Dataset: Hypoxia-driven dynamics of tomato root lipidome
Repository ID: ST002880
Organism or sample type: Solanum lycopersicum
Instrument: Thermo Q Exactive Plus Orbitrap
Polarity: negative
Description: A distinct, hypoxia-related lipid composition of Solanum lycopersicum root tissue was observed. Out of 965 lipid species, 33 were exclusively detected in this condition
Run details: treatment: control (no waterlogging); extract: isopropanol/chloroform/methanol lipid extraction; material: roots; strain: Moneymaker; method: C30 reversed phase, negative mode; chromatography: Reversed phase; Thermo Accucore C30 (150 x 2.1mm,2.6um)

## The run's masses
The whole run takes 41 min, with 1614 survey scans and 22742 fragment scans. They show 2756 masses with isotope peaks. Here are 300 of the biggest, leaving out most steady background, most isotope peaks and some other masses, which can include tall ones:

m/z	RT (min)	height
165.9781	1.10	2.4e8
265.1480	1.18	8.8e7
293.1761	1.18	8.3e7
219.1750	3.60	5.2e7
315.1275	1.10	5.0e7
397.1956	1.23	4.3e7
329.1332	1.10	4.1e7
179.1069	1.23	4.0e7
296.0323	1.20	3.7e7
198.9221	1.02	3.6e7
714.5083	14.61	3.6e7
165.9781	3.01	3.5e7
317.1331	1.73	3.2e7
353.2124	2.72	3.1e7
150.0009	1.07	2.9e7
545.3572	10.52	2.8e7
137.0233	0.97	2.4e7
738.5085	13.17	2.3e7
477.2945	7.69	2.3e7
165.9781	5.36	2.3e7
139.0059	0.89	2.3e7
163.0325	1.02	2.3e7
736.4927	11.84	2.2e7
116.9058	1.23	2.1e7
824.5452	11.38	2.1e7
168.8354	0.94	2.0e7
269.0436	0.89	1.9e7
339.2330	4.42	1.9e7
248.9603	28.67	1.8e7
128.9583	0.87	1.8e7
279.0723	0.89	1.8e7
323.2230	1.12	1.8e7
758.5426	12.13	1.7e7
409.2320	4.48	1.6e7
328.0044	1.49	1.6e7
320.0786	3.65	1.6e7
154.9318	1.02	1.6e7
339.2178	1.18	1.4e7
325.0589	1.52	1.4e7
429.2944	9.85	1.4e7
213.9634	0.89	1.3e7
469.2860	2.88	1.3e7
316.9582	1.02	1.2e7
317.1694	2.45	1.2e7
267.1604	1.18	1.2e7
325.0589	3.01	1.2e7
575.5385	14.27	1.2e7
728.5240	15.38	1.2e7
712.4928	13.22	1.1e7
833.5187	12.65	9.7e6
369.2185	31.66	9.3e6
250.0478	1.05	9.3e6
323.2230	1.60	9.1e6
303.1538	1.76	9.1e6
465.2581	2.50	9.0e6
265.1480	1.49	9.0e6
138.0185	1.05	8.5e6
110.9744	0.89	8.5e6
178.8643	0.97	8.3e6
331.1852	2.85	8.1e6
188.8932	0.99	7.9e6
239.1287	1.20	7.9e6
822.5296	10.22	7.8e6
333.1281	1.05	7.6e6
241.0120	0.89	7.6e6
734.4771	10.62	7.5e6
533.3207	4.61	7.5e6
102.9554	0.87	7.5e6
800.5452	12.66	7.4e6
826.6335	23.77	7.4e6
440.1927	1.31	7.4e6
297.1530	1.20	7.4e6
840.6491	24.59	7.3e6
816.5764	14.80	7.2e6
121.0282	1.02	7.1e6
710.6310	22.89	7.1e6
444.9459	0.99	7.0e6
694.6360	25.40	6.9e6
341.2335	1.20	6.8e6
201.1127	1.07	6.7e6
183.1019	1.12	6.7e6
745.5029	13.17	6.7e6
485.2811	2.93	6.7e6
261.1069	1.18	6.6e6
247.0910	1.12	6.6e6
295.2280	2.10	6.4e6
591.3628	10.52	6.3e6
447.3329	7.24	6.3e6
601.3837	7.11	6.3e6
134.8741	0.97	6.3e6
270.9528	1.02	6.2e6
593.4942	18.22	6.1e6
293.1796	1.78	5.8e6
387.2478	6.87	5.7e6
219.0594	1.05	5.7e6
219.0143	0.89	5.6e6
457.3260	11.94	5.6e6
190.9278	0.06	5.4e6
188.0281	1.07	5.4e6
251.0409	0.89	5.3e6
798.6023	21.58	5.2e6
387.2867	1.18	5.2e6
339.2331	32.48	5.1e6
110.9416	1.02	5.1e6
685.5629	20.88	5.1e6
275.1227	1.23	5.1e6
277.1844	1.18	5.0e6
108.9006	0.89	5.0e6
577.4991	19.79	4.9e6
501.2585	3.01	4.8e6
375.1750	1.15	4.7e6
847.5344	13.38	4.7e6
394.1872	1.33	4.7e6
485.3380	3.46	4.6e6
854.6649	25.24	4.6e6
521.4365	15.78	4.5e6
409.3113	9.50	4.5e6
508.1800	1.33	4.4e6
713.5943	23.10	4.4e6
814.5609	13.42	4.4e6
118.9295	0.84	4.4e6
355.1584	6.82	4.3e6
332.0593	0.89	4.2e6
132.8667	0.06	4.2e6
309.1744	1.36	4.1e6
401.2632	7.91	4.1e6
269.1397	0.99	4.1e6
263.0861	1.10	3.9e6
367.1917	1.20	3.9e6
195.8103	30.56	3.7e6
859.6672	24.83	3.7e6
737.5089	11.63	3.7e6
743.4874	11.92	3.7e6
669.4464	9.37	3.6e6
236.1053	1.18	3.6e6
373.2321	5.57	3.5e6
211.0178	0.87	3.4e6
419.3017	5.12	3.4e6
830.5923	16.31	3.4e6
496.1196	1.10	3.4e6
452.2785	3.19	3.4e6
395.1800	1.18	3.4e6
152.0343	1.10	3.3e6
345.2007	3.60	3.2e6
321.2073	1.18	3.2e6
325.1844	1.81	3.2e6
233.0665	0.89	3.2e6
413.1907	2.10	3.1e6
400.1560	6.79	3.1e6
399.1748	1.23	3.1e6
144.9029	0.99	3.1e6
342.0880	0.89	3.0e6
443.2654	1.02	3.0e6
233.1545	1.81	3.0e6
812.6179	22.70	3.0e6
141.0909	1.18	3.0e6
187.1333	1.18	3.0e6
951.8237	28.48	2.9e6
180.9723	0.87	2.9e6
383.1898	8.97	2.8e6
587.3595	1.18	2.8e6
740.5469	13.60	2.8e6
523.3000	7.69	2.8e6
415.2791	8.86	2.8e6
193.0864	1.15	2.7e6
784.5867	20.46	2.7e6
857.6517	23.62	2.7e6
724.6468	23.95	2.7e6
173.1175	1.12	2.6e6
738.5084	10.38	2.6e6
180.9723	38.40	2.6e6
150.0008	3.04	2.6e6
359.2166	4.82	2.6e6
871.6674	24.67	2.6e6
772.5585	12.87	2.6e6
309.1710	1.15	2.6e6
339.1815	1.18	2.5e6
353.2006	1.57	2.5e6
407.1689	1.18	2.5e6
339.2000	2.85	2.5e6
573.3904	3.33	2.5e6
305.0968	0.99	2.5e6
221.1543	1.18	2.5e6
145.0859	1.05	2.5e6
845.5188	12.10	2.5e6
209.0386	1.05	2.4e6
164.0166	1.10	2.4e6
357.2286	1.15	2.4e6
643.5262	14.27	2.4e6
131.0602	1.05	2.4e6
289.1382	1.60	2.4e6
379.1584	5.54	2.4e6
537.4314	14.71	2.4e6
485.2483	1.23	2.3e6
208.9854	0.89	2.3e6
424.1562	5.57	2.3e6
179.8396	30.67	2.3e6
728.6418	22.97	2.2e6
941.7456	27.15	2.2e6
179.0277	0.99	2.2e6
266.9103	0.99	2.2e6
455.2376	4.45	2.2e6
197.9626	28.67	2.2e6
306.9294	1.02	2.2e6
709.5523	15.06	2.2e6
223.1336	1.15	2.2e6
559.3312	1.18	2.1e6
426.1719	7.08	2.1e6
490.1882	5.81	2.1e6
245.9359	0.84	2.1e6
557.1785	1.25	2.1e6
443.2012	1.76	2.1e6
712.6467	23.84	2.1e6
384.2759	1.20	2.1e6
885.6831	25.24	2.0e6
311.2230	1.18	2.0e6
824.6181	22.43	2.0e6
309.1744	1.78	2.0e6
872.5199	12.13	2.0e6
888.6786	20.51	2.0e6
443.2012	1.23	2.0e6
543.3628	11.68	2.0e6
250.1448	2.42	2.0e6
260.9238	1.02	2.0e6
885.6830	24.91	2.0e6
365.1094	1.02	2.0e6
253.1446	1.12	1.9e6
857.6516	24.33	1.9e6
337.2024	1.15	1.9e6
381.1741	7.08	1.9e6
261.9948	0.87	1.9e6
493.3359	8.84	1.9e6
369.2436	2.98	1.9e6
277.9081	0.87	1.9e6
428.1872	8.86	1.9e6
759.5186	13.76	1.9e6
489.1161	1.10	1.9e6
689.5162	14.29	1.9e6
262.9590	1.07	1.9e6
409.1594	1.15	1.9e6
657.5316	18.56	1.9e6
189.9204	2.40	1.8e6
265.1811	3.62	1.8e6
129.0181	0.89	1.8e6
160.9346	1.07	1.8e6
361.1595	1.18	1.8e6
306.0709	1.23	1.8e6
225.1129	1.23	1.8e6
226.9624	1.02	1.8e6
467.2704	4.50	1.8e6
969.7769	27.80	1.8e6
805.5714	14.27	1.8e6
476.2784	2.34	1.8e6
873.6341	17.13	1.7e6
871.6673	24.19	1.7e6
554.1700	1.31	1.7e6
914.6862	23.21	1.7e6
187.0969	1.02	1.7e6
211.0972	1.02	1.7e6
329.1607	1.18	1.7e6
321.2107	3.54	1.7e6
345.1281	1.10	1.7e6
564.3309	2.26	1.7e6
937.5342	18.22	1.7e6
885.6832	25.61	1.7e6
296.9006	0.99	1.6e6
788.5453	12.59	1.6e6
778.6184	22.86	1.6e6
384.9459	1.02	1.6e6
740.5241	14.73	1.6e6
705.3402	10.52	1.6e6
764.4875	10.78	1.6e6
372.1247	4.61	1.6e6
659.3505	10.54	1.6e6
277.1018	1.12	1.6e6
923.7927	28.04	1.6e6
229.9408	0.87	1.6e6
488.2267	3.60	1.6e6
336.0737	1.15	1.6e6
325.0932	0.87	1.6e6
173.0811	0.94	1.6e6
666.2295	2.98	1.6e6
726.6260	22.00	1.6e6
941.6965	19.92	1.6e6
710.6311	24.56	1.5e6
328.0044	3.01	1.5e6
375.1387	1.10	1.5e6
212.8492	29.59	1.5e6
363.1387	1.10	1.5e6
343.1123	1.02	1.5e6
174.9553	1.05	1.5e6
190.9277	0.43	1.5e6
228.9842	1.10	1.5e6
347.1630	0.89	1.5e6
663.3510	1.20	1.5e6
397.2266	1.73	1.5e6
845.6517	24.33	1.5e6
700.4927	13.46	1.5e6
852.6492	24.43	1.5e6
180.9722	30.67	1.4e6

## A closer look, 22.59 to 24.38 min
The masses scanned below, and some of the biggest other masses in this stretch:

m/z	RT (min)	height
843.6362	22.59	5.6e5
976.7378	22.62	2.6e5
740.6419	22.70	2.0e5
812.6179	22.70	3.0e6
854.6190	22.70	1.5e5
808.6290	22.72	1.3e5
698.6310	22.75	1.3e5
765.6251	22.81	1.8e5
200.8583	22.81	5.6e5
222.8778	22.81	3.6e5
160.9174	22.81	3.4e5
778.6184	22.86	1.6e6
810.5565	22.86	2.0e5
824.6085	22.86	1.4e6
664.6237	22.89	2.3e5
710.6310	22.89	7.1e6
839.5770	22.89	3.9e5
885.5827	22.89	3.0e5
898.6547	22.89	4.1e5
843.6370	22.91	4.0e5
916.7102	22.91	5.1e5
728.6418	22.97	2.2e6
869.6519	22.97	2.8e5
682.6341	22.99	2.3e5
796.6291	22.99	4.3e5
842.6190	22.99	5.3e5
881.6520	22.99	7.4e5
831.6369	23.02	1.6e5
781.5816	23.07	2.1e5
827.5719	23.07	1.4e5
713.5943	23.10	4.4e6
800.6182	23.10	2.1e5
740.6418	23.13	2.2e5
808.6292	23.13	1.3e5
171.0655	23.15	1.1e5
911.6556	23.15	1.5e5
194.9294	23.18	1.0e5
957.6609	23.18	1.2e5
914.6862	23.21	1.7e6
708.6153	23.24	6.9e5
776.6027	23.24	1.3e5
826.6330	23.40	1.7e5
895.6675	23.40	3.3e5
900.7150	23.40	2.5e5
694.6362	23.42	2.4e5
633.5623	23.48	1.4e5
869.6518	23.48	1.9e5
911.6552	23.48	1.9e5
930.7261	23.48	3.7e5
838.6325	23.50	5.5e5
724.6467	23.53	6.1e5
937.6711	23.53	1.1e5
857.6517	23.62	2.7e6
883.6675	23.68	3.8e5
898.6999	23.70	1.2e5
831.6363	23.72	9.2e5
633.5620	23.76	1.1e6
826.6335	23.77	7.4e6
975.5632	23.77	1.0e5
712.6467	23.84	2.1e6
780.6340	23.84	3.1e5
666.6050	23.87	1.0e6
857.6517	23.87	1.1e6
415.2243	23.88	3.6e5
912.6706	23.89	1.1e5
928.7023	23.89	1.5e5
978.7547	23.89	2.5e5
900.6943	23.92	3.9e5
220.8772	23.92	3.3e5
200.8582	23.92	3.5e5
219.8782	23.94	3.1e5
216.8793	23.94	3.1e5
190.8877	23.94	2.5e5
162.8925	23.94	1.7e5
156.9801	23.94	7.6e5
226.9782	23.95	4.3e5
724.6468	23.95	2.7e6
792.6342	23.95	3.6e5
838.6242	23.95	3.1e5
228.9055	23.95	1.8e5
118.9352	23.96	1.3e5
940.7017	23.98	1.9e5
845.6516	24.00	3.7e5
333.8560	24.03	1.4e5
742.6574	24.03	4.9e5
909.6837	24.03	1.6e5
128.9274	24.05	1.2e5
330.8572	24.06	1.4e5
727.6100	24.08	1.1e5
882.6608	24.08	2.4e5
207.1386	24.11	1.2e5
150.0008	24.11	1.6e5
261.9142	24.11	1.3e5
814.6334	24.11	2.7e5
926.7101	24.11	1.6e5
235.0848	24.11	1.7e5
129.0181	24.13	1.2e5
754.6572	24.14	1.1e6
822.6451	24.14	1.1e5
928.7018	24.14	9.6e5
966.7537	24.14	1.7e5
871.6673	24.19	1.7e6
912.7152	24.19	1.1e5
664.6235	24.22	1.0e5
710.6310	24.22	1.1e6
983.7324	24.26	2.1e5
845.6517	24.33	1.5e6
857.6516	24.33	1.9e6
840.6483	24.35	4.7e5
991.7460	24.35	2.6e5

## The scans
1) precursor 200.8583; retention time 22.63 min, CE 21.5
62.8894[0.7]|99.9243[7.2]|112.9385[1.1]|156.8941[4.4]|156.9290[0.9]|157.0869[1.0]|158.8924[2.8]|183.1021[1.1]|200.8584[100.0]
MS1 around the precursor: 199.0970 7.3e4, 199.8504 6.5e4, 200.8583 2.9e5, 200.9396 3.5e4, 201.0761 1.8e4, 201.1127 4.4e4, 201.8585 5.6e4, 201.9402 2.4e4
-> Likely inorganic or metal-containing ion.

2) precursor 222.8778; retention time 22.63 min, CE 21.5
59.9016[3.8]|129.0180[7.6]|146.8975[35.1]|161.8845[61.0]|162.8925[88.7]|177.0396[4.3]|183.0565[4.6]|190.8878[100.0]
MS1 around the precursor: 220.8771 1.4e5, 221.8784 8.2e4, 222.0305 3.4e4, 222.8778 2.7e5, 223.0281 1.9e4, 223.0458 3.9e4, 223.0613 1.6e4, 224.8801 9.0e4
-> Likely inorganic or metal-containing ion.

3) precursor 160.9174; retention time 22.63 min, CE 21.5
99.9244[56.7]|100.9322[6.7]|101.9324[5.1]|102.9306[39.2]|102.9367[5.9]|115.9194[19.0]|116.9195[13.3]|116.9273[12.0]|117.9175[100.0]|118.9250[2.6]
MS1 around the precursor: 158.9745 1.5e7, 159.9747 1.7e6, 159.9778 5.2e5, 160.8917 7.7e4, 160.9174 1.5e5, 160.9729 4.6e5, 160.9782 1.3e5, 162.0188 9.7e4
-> Likely inorganic or metal-containing ion. The spectrum may be mixed.

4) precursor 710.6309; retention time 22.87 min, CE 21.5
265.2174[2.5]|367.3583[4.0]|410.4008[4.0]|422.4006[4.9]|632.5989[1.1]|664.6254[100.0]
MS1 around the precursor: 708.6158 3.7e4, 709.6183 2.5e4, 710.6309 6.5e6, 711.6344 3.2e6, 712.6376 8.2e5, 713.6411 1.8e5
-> The ion is C43H84NO6-. Class: Sphingolipids.
Peak assignments: m/z 664.6254 C42H82NO4-; m/z 422.4006 C27H52NO2-

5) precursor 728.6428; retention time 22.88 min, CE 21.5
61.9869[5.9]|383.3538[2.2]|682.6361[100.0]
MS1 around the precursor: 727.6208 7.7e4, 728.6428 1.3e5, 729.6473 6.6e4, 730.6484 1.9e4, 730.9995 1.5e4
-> The ion is C43H86NO7-.
Peak assignments: m/z 682.6361 C42H84NO5-

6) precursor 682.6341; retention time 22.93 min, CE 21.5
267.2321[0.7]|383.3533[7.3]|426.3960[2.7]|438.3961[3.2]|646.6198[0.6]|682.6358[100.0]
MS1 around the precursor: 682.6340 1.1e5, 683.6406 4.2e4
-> Elutes with scan 5, and together they fit one molecule, C42H85NO5, as [M+HCOO]- there and [M-H]- here. Tentatively the lipid Cer 42:0;O4 (C42H85NO5, [M-H]-). This scan alone may not settle the call.
Peak assignments: m/z 682.6358 precursor; m/z 438.3961 C27H52NO3-; m/z 426.3960 C26H52NO3-; m/z 383.3533 C24H47O3-; m/z 267.2321 C17H31O2-

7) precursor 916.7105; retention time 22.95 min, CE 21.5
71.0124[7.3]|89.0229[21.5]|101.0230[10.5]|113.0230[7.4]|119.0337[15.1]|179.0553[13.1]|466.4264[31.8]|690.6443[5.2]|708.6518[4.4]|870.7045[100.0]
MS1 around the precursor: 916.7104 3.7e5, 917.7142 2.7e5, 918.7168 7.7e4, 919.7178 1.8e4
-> The ion is C51H98NO12-.
Peak assignments: m/z 870.7045 C50H96NO10-; m/z 708.6518 C44H86NO5-; m/z 466.4264 C29H56NO3-; m/z 179.0553 C6H11O6-

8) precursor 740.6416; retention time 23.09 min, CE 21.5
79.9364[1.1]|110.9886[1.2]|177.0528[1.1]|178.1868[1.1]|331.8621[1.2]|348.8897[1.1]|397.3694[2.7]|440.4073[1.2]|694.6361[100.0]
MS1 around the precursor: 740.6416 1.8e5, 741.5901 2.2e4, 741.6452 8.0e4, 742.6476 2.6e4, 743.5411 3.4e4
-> The ion is C44H86NO7-.
Peak assignments: m/z 694.6361 C43H84NO5-

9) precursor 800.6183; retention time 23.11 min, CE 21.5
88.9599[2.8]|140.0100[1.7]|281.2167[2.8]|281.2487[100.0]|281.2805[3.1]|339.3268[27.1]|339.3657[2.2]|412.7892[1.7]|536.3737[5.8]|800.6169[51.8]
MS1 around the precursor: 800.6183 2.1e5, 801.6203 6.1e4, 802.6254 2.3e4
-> C45H87NO8P-; most likely C45H88NO8P as [M-H]-. No structure assigned.
Peak assignments: m/z 800.6169 precursor; m/z 536.3737 C27H55NO7P-; m/z 339.3268 C22H43O2-; m/z 281.2487 C18H33O2-

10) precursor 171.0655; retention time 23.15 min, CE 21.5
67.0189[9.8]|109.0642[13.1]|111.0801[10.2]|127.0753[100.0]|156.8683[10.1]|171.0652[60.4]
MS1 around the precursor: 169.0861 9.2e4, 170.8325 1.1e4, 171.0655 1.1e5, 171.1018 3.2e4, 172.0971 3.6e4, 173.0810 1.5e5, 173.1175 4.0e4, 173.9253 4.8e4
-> Neutral losses: CO2 to 127.0753.

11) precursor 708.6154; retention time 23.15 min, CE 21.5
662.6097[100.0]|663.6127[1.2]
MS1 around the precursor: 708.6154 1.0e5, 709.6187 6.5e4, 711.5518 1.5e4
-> The ion is C43H82NO6-.
Peak assignments: m/z 662.6097 C42H80NO4-

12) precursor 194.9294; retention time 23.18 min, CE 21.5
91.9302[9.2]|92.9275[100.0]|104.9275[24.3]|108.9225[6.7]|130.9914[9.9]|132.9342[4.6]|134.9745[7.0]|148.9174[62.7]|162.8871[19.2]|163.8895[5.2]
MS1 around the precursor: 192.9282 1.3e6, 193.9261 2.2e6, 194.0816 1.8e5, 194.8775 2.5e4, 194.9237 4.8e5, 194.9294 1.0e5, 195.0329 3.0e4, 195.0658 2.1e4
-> Likely inorganic or metal-containing ion. The spectrum may be mixed.

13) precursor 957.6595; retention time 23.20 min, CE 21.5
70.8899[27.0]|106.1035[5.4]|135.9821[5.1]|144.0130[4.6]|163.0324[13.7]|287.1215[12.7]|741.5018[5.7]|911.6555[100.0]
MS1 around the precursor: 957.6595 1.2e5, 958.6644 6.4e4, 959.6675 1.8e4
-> Best ion formula, uncertain: C56H94O10P-.
Peak assignments: m/z 911.6555 C55H92O8P-

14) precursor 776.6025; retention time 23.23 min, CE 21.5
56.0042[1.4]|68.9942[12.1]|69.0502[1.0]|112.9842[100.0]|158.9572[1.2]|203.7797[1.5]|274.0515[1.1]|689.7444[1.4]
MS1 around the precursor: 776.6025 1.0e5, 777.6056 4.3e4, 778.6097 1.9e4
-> Best ion formula, uncertain: C44H83NNaO8-. This ion alone may not settle the call.

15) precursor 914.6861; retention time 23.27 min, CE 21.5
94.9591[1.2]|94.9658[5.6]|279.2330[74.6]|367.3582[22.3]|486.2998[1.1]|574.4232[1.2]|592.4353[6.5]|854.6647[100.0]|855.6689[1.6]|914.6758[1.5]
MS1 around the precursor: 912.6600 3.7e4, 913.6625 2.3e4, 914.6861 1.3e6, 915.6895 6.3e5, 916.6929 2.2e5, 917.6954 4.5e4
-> The fragments point to phosphatidylcholine: PC 18:2_24:0, C50H96NO8P, [M+HCOO]-.
Peak assignments: m/z 914.6758 precursor; m/z 854.6647 C49H93NO8P-; m/z 592.4353 C31H63NO7P-; m/z 367.3582 C24H47O2-; m/z 279.2330 C18H31O2-

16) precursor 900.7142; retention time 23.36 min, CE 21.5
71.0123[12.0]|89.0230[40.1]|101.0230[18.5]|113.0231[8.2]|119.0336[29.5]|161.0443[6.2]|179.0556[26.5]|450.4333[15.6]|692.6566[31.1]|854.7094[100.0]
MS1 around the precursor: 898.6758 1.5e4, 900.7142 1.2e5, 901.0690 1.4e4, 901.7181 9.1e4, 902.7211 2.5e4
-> The ion is C51H98NO11-.
Peak assignments: m/z 854.7094 C50H96NO9-; m/z 692.6566 C44H86NO4-; m/z 179.0556 C6H11O6-

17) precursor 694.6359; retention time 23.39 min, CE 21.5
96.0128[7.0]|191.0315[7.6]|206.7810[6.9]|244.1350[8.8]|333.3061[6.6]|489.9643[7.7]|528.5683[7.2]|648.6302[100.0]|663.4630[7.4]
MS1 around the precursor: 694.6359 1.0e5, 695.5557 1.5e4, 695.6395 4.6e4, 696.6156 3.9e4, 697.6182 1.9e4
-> The ion is C43H84NO5-.
Peak assignments: m/z 648.6302 C42H82NO3-

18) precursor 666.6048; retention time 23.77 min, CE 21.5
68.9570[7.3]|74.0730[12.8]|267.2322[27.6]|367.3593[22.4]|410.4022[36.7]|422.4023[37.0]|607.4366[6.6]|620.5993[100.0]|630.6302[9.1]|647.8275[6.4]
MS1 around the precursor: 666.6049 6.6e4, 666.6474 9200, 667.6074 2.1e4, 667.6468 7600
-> The ion is C41H80NO5-.
Peak assignments: m/z 620.5993 C40H78NO3-; m/z 267.2322 C17H31O2-

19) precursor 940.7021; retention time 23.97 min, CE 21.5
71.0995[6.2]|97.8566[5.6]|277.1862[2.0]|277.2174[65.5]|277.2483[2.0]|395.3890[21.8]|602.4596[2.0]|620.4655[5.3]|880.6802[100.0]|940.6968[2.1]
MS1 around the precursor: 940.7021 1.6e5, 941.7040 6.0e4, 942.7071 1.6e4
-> PC 18:3_26:0, C52H98NO8P, [M+HCOO]-; phosphatidylcholine by its class-specific fragments.
Peak assignments: m/z 940.6968 precursor; m/z 880.6802 C51H95NO8P-; m/z 620.4655 C33H67NO7P-; m/z 395.3890 C26H51O2-; m/z 277.2174 C18H29O2-

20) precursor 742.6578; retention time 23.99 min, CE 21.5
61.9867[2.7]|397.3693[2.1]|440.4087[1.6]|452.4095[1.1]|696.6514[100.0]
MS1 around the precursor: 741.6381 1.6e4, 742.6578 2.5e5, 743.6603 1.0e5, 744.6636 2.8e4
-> The ion is C44H88NO7-.
Peak assignments: m/z 696.6514 C43H86NO5-

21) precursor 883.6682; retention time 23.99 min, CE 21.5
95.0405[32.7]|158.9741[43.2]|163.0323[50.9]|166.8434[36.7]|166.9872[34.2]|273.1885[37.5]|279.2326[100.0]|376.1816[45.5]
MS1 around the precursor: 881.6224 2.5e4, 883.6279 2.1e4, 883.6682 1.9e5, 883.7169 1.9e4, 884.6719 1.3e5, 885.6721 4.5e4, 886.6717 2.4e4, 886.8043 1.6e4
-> Tentatively CCCCCC=CCC=CCCCCCCCC(=O)OCC1OC(OC2CCC3(C)C(=CCC4C3CCC3(C)C(C(C)CCC(CC)C(C)C)CCC43)C2)C(O)C(O)C1O or a related isomer (C53H90O7, [M+HCOO]-).

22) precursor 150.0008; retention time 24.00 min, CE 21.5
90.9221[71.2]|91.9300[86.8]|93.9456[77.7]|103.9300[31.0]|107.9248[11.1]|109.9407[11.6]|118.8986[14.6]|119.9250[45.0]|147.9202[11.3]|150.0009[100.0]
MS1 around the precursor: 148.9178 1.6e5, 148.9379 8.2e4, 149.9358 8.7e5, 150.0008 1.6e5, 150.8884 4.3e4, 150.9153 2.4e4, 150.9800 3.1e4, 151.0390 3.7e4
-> Likely inorganic or metal-containing ion. The spectrum may be mixed.

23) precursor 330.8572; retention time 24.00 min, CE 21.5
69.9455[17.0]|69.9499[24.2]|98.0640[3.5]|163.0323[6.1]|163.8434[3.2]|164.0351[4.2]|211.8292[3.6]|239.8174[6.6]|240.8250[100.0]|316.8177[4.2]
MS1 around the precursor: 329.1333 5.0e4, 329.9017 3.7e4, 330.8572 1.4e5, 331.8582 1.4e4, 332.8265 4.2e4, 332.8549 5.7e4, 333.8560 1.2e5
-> Likely inorganic or metal-containing ion.

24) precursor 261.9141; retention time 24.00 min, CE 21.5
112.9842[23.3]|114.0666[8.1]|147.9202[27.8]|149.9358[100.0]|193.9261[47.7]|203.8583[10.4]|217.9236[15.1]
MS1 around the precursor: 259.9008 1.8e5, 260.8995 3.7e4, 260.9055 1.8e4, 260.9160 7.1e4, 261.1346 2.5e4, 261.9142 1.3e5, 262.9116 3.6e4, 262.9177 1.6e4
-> Likely inorganic or metal-containing ion.

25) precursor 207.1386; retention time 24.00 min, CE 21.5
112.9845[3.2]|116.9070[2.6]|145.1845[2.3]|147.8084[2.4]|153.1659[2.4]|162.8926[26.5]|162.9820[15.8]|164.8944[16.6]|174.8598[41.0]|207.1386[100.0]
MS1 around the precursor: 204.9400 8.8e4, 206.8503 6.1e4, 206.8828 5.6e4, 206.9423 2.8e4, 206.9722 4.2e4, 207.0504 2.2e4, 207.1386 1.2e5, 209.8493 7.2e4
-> Likely inorganic or metal-containing ion. The spectrum may be mixed.

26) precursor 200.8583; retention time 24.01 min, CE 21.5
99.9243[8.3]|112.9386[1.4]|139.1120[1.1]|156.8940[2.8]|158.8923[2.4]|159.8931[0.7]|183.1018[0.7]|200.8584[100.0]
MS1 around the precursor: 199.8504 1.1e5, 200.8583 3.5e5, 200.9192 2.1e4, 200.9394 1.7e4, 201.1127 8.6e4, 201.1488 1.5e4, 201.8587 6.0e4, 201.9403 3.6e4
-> Likely inorganic or metal-containing ion.

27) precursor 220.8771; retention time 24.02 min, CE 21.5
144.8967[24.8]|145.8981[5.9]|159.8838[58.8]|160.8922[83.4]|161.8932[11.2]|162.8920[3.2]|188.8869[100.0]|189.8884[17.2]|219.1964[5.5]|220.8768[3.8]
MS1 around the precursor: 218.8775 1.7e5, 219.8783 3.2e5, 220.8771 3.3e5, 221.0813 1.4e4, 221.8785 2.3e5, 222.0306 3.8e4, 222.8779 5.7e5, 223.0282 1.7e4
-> Likely inorganic or metal-containing ion.

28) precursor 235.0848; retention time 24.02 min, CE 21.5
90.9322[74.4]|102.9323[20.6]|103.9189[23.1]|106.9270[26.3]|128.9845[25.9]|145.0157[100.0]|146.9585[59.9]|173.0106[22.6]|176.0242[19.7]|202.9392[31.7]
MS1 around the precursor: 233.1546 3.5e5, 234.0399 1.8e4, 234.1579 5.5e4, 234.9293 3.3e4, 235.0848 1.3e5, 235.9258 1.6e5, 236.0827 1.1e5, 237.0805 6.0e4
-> Likely inorganic or metal-containing ion. This scan alone may not settle the call.

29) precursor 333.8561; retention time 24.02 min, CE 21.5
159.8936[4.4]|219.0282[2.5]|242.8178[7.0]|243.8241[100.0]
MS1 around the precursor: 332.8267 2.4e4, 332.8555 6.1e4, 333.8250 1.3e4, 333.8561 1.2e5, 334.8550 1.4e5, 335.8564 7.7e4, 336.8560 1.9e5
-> Likely inorganic or metal-containing ion. This scan alone may not settle the call.

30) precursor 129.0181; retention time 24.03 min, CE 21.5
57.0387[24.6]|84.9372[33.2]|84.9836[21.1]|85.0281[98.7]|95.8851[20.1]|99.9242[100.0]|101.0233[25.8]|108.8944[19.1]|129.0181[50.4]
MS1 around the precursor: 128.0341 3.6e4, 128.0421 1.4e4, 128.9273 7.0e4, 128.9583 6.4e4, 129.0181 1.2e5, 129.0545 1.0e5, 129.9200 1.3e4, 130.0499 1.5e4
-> Likely inorganic or metal-containing ion. The spectrum may be mixed.

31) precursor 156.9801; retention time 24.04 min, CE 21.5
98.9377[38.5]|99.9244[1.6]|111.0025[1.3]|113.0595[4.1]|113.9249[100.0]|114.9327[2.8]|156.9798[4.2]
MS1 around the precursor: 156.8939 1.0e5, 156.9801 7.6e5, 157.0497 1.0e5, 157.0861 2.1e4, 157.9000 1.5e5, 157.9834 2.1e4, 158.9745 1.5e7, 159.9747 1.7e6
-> Likely inorganic or metal-containing ion.

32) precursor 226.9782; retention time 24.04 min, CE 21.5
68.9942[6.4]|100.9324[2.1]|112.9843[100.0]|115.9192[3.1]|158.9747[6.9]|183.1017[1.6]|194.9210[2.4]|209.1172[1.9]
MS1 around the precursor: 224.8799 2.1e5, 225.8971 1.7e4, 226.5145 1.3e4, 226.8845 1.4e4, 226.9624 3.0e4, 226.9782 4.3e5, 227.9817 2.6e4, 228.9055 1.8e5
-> Likely inorganic or metal-containing ion. This scan alone may not settle the call.

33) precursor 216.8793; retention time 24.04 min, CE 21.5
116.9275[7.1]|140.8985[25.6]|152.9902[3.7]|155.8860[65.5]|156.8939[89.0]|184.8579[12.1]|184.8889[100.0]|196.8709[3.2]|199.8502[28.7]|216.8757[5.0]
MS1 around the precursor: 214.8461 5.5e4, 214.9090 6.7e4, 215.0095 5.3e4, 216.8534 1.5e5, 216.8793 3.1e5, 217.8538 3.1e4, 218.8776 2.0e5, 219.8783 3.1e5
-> Likely inorganic or metal-containing ion.

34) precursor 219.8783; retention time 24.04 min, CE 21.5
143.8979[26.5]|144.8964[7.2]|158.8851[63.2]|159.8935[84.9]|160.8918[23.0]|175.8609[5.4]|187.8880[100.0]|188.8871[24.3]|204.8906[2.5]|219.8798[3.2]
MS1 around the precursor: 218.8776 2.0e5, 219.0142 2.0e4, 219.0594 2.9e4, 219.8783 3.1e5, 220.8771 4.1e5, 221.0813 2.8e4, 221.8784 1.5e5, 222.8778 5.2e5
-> Likely inorganic or metal-containing ion.

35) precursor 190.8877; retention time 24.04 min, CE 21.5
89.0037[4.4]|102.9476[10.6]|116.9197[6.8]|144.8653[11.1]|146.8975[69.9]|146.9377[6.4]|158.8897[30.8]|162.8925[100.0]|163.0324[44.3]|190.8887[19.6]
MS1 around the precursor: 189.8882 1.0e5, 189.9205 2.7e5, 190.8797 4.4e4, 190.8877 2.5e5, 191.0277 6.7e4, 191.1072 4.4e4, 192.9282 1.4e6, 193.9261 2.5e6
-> Likely inorganic or metal-containing ion.

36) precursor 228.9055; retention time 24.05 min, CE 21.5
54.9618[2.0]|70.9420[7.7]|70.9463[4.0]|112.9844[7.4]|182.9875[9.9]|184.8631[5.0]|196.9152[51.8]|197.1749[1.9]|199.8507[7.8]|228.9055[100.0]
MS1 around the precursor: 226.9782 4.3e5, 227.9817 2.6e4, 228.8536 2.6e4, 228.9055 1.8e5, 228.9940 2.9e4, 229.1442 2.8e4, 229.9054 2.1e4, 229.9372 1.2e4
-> Likely inorganic or metal-containing ion.

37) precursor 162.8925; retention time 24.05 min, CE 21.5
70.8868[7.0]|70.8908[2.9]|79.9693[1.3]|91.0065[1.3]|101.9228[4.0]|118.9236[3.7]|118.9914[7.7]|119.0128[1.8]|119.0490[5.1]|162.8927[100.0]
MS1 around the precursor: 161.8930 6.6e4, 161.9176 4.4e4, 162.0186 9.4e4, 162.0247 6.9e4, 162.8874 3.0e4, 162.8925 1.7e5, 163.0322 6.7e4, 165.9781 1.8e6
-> Likely inorganic or metal-containing ion. The spectrum may be mixed.

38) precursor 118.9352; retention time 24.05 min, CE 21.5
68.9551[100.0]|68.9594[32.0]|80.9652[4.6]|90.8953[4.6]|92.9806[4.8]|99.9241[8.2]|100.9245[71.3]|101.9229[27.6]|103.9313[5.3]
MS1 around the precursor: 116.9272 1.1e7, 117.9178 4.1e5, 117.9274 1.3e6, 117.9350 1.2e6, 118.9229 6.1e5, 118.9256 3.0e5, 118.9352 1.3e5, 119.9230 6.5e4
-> Likely inorganic or metal-containing ion. The spectrum may be mixed.

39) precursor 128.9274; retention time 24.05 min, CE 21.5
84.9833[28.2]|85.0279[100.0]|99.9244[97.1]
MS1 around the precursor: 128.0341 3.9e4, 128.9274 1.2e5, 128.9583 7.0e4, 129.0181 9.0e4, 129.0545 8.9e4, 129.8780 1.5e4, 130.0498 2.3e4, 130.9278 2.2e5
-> Likely inorganic or metal-containing ion. This scan alone may not settle the call. The spectrum may be mixed.

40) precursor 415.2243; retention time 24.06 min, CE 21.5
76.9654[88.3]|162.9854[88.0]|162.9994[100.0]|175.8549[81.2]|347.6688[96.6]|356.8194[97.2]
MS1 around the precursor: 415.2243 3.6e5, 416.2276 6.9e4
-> Best ion formula, uncertain: C23H31N2O5-. This scan alone may not settle the call. Much of the strong signal is not assigned to this ion.

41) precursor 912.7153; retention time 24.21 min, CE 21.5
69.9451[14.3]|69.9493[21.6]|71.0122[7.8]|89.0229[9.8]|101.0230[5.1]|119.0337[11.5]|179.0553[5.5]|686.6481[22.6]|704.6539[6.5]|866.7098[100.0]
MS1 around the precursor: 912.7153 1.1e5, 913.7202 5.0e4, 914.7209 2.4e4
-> The ion is C52H98NO11-. Class: Sphingolipids.
Peak assignments: m/z 866.7098 C51H96NO9-; m/z 179.0553 C6H11O6-

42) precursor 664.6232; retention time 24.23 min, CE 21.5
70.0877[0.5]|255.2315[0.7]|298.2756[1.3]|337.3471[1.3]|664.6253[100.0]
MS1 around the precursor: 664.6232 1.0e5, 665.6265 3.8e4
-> Best ion formula, uncertain: C42H82NO4-. This ion alone may not settle the call.
Peak assignments: m/z 664.6253 precursor; m/z 337.3471 C23H45O-; m/z 298.2756 C18H36NO2-

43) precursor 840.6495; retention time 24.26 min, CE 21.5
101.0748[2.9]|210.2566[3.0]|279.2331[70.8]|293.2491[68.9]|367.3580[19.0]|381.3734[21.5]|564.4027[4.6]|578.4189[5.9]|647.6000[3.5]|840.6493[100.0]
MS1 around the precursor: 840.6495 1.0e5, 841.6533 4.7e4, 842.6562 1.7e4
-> C48H91NO8P-; most likely C48H92NO8P as [M-H]-. No structure assigned. Class: Glycerophospholipids.
Peak assignments: m/z 840.6493 precursor; m/z 647.6000 C42H79O4-; m/z 578.4189 C30H61NO7P-; m/z 564.4027 C29H59NO7P-; m/z 381.3734 C25H49O2-; m/z 367.3580 C24H47O2-; m/z 293.2491 C19H33O2-; m/z 279.2331 C18H31O2-

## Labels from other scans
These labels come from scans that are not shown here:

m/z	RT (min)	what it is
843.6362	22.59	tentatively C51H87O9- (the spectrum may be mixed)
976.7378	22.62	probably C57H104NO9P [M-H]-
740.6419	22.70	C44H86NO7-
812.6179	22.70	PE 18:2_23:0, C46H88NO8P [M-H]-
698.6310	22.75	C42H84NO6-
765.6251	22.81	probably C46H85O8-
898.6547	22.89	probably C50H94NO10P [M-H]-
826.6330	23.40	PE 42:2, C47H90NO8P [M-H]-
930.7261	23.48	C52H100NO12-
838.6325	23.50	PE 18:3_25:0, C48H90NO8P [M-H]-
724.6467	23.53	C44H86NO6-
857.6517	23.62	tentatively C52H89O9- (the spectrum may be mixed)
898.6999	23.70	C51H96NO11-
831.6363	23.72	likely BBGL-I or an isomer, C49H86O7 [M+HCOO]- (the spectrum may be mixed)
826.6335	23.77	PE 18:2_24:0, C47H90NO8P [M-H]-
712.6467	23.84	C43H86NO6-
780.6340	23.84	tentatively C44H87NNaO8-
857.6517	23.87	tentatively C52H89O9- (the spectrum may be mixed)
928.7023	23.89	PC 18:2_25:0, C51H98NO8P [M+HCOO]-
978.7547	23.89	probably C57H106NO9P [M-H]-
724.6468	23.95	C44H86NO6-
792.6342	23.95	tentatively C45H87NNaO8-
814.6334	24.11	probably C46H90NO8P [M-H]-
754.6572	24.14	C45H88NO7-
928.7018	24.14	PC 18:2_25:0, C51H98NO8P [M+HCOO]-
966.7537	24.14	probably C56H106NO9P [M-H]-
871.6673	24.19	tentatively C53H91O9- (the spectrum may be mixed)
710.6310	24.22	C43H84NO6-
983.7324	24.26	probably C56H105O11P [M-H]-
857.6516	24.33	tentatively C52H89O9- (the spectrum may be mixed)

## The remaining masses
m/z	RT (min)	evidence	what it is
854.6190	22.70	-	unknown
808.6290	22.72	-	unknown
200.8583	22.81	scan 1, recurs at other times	probably an inorganic or metal-containing ion (perhaps background, or a peak's tail)
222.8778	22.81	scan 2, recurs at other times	probably an inorganic or metal-containing ion (perhaps background, or a peak's tail)
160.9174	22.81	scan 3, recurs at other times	probably an inorganic or metal-containing ion (perhaps background, or a peak's tail)
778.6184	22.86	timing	probably [M+HCOO+HCOONa]- of the molecule that gives 710.6310 (C42H83NO4)
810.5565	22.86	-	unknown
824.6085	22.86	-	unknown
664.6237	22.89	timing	probably [M-H]- of the molecule that gives 710.6310 (C42H83NO4)
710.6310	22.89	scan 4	C43H84NO6-, which with 664.6237 and 778.6184 fits [M+HCOO]- of C42H83NO4
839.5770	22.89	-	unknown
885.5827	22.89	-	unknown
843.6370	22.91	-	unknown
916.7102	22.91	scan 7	C51H98NO12-
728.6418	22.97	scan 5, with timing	probably [M+HCOO]- of the molecule that gives 682.6341 (tentatively Cer 42:0;O4)
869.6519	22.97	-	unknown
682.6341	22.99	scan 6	tentatively Cer 42:0;O4, C42H85NO5 [M-H]-
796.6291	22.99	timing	probably [M+CF3COO]- of the molecule that gives 682.6341 (tentatively Cer 42:0;O4)
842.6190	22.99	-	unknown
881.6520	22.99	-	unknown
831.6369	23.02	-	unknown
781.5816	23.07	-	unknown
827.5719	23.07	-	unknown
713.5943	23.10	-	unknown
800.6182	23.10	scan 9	probably C45H88NO8P [M-H]-
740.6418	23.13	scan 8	C44H86NO7-
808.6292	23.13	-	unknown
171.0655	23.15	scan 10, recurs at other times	unknown (perhaps background, or a peak's tail)
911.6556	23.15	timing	probably an in-source fragment of the molecule that gives 957.6609 (tentatively C56H94O10P-)
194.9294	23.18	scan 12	probably an inorganic or metal-containing ion
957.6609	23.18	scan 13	tentatively C56H94O10P-
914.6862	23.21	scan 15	PC 18:2_24:0, C50H96NO8P [M+HCOO]-
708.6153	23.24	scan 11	C43H82NO6-
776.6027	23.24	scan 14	tentatively C44H83NNaO8-
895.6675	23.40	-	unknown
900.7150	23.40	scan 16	C51H98NO11-
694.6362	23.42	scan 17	C43H84NO5-
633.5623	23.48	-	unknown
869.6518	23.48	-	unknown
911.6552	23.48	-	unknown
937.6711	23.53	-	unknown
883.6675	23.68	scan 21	tentatively CCCCCC=CCC=CCCCCCCCC(=O)OCC1OC(OC2CCC3(C)C(=CCC4C3CCC3(C)C(C(C)CCC(CC)C(C)C)CCC43)C2)C(O)C(O)C1O or an isomer, C53H90O7 [M+HCOO]-
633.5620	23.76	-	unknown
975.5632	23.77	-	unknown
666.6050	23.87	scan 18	C41H80NO5-
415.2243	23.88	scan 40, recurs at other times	tentatively C23H31N2O5- (the spectrum may be mixed) (perhaps background, or a peak's tail)
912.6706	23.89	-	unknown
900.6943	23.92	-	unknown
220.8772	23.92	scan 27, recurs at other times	probably an inorganic or metal-containing ion (perhaps background, or a peak's tail)
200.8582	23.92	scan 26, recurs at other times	probably an inorganic or metal-containing ion (perhaps background, or a peak's tail)
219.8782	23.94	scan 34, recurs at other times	probably an inorganic or metal-containing ion (perhaps background, or a peak's tail)
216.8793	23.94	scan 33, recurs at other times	probably an inorganic or metal-containing ion (perhaps background, or a peak's tail)
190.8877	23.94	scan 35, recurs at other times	probably an inorganic or metal-containing ion (perhaps background, or a peak's tail)
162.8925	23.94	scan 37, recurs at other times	probably an inorganic or metal-containing ion (perhaps background, or a peak's tail)
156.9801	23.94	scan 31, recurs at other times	probably an inorganic or metal-containing ion (perhaps background, or a peak's tail)
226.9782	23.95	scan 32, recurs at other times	probably an inorganic or metal-containing ion (perhaps background, or a peak's tail)
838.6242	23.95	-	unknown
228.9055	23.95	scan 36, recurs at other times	probably an inorganic or metal-containing ion (perhaps background, or a peak's tail)
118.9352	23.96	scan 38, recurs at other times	probably an inorganic or metal-containing ion (perhaps background, or a peak's tail)
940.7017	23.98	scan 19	PC 18:3_26:0, C52H98NO8P [M+HCOO]-
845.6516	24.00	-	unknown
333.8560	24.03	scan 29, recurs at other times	probably an inorganic or metal-containing ion (perhaps background, or a peak's tail)
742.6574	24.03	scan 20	C44H88NO7-
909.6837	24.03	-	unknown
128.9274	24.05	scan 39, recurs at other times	probably an inorganic or metal-containing ion (perhaps background, or a peak's tail)
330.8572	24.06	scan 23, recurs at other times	probably an inorganic or metal-containing ion (perhaps background, or a peak's tail)
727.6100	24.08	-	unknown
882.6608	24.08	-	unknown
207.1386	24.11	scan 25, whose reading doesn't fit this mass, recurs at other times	unknown (perhaps background, or a peak's tail)
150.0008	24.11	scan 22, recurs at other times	probably an inorganic or metal-containing ion (perhaps background, or a peak's tail)
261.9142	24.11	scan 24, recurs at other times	probably an inorganic or metal-containing ion (perhaps background, or a peak's tail)
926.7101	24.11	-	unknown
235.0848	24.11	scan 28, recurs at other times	probably an inorganic or metal-containing ion (perhaps background, or a peak's tail)
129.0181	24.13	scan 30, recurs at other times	probably an inorganic or metal-containing ion (perhaps background, or a peak's tail)
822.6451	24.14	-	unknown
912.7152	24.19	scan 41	C52H98NO11-
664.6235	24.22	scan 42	tentatively C42H82NO4-
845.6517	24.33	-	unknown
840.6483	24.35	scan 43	probably C48H92NO8P [M-H]-
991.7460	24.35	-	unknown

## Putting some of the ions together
- At 22.89 min, 3 masses probably come from one molecule, C42H83NO4: 710.6310 [M+HCOO]-, 664.6237 [M-H]- and 778.6184 [M+HCOO+HCOONa]-.
- At 22.99 min, 3 masses probably come from one molecule, tentatively Cer 42:0;O4 (C42H85NO5): 682.6341 [M-H]-, 728.6418 [M+HCOO]- and 796.6291 [M+CF3COO]-.